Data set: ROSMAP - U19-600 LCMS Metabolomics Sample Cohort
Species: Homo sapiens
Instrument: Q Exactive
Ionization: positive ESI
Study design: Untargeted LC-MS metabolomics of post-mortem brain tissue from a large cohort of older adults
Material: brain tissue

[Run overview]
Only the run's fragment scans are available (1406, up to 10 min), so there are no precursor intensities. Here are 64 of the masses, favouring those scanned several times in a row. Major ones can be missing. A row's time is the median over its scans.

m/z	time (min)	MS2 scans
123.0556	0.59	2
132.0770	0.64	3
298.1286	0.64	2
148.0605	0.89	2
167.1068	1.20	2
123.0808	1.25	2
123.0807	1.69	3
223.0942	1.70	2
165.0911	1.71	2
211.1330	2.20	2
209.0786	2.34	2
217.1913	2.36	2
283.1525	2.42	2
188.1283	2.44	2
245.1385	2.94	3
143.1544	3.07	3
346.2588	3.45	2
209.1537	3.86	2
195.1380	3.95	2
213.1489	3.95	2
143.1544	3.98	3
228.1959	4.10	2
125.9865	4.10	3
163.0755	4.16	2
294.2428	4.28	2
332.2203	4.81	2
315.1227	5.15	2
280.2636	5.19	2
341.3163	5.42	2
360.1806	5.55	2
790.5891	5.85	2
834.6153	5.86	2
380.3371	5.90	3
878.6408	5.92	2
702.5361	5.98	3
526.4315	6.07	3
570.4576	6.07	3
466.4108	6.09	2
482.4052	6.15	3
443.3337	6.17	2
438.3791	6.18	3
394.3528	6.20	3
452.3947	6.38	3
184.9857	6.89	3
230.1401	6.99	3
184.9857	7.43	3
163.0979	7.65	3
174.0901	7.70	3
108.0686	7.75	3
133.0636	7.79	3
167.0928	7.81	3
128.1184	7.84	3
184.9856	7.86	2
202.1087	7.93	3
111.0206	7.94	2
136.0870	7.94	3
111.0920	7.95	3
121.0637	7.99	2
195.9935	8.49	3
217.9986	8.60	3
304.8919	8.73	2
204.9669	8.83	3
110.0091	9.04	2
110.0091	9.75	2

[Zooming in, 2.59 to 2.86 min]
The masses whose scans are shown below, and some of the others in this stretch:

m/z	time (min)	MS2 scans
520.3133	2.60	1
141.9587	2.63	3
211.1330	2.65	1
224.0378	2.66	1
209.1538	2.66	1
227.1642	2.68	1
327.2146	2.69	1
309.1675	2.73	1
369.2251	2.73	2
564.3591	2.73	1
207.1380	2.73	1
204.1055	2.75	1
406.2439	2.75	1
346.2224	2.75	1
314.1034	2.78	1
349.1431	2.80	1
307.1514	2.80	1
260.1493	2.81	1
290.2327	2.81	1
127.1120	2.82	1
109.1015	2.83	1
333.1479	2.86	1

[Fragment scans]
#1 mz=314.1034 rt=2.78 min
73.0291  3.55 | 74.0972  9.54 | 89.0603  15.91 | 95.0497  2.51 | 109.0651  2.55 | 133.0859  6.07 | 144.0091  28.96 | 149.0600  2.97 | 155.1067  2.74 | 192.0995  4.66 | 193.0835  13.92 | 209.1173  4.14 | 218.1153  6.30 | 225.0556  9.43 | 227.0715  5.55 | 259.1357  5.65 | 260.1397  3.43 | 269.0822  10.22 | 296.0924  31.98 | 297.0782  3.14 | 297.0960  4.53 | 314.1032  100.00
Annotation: Likely formula C12H21NO5S ([M+Na]+, ion C12H21NNaO5S+). Confidence 0.95. Class: Carboxylic acids and derivatives.
Peak assignments: m/z 73.0291 C3H5O2+; m/z 74.0972 C4H12N+; m/z 89.0603 C4H9O2+; m/z 95.0497 C6H7O+; m/z 109.0651 C7H9O+; m/z 133.0859 C6H13O3+; m/z 149.0600 C9H9O2+; m/z 155.1067 C9H15O2+; m/z 192.0995 C9H15NNaO2+; m/z 193.0835 C9H14NaO3+; m/z 209.1173 C12H17O3+; m/z 218.1153 C11H17NNaO2+; m/z 225.0556 C9H14NaO3S+; m/z 227.0715 C9H16NaO3S+; m/z 269.0822 C11H18NaO4S+; m/z 297.0782 C12H18NaO5S+; m/z 314.1032 C12H21NNaO5S+ precursor

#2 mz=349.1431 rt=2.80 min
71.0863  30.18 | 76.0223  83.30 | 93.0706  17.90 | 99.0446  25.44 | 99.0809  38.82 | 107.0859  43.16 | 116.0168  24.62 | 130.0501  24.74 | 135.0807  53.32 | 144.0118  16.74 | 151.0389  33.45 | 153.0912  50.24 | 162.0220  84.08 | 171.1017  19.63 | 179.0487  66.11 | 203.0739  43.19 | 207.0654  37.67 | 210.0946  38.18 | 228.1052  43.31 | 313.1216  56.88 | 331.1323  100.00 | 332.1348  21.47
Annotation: Likely formula C14H24N2O6S ([M+H]+, ion C14H25N2O6S+). Confidence 0.89.
Chance of each structure for C14H24N2O6S [M+H]+: CCCCCC(=O)C(CC(=O)O)SCC(N)C(=O)NCC(=O)O (in silico), p=0.10; none of these, p=0.90
Peak assignments: m/z 71.0863 C5H11+; m/z 76.0223 C2H6NS+; m/z 93.0706 C7H9+; m/z 99.0446 C5H7O2+; m/z 99.0809 C6H11O+; m/z 107.0859 C8H11+; m/z 116.0168 C4H6NOS+; m/z 130.0501 C5H8NO3+; m/z 135.0807 C9H11O+; m/z 144.0118 C5H6NO2S+; m/z 151.0389 C8H7O3+; m/z 153.0912 C9H13O2+; m/z 162.0220 C5H8NO3S+; m/z 171.1017 C9H15O3+; m/z 179.0487 C5H11N2O3S+; m/z 203.0739 C9H15O3S+; m/z 207.0654 C11H11O4+; m/z 210.0946 C11H16NOS+; m/z 228.1052 C11H18NO2S+; m/z 331.1323 C14H23N2O5S+

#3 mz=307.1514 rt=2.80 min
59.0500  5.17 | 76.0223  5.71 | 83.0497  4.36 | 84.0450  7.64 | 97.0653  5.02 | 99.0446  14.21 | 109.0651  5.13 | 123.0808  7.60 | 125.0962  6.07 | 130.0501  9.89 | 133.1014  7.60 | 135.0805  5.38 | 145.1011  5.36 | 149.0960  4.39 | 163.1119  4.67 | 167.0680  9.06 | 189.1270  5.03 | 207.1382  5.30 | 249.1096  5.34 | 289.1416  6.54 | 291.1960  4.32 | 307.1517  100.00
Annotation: Likely formula C15H24O5 ([M+Na]+, ion C15H24NaO5+). Confidence 0.75.
Peak assignments: m/z 59.0500 C3H7O+; m/z 83.0497 C5H7O+; m/z 97.0653 C6H9O+; m/z 99.0446 C5H7O2+; m/z 109.0651 C7H9O+; m/z 123.0808 C8H11O+; m/z 125.0962 C8H13O+; m/z 133.1014 C10H13+; m/z 135.0805 C9H11O+; m/z 145.1011 C11H13+; m/z 149.0960 C10H13O+; m/z 163.1119 C11H15O+; m/z 167.0680 C7H12NaO3+; m/z 189.1270 C13H17O+; m/z 207.1382 C13H19O2+; m/z 249.1096 C12H18NaO4+; m/z 289.1416 C15H22NaO4+; m/z 307.1517 C15H24NaO5+ precursor

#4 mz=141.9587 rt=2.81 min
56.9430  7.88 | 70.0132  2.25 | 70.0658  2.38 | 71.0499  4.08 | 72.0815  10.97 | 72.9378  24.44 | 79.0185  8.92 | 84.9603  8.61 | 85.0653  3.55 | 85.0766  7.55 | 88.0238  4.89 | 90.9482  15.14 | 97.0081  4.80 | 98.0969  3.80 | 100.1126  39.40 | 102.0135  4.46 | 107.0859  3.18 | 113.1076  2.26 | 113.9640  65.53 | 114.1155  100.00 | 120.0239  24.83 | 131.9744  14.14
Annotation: Probably not a sample metabolite as such: iron adduct ion, FeC3H4NO2+. Confidence 0.97.

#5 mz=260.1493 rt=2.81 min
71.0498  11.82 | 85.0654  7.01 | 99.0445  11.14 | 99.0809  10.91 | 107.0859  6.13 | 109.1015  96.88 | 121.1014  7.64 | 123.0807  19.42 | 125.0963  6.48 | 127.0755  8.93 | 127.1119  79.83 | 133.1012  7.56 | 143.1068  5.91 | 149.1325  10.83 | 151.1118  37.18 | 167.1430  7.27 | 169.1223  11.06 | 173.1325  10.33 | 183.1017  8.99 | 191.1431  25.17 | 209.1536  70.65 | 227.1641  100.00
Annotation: Likely formula C12H18O5 ([M+NH4]+, ion C12H22NO5+). Confidence 0.96.
Peak assignments: m/z 71.0498 C4H7O+; m/z 85.0654 C5H9O+; m/z 99.0445 C5H7O2+; m/z 99.0809 C6H11O+; m/z 107.0859 C8H11+; m/z 109.1015 C8H13+; m/z 121.1014 C9H13+; m/z 123.0807 C8H11O+; m/z 125.0963 C8H13O+; m/z 127.0755 C7H11O2+; m/z 127.1119 C8H15O+; m/z 133.1012 C10H13+; m/z 143.1068 C8H15O2+; m/z 149.1325 C11H17+; m/z 151.1118 C10H15O+; m/z 167.1430 C11H19O+; m/z 169.1223 C10H17O2+; m/z 183.1017 C10H15O3+

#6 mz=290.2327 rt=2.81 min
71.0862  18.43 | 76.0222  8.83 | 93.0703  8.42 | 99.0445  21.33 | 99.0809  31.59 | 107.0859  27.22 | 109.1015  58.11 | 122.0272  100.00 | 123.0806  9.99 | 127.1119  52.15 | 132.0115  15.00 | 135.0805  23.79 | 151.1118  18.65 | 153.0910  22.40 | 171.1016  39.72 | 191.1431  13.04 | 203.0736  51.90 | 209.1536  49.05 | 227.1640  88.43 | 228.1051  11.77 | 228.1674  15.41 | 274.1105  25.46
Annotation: Likely formula C15H28O4 ([M+NH4]+, ion C15H32NO4+). Confidence 0.83.
Peak assignments: m/z 71.0862 C5H11+; m/z 93.0703 C7H9+; m/z 99.0445 C5H7O2+; m/z 99.0809 C6H11O+; m/z 107.0859 C8H11+; m/z 109.1015 C8H13+; m/z 123.0806 C8H11O+; m/z 127.1119 C8H15O+; m/z 135.0805 C9H11O+; m/z 151.1118 C10H15O+; m/z 153.0910 C9H13O2+; m/z 191.1431 C13H19O+; m/z 209.1536 C13H21O2+; m/z 227.1640 C13H23O3+

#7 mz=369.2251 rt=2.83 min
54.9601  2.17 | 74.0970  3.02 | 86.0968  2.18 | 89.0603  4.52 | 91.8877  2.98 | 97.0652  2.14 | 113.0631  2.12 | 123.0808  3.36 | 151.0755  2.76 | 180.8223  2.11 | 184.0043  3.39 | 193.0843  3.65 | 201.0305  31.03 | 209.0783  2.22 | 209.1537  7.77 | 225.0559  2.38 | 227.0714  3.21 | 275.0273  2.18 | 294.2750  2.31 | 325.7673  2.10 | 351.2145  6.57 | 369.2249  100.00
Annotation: Best ion formula, uncertain: C18H34NaO6+. A better scan would help confirm this.

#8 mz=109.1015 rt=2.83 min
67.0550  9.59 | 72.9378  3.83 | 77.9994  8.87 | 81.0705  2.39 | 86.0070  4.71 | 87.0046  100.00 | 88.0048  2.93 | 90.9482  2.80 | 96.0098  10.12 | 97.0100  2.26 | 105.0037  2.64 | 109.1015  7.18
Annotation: Composition C8H13+; not identified further. A better scan would help confirm this. Some main peaks are unassigned, so the spectrum may be mixed.

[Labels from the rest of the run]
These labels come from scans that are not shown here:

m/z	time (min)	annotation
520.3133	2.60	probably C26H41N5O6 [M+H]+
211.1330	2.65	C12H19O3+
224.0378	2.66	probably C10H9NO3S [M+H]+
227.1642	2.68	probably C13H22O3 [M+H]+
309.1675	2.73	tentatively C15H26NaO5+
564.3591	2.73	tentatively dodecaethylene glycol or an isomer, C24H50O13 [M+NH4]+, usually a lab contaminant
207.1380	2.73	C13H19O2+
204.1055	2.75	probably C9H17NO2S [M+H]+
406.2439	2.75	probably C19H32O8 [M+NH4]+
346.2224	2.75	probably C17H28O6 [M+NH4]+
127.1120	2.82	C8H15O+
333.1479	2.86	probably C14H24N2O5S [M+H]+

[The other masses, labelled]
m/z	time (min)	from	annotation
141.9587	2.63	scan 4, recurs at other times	probably an iron adduct ion (perhaps background, or a peak's tail)
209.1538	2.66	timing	probably [M+H-H2O]+ of the molecule that gives 227.1642 (C13H22O3)
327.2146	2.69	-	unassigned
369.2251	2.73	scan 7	tentatively C18H34NaO6+
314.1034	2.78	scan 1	probably C12H21NO5S [M+Na]+
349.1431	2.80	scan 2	probably C14H24N2O6S [M+H]+
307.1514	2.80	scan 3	probably C15H24O5 [M+Na]+
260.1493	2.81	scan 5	probably C12H18O5 [M+NH4]+
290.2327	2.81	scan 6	probably C15H28O4 [M+NH4]+
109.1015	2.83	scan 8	probably C8H13+ (the spectrum may be mixed)

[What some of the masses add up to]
- At 2.68 min, 2 masses probably come from one molecule, C13H22O3: 227.1642 [M+H]+ and 209.1538 [M+H-H2O]+.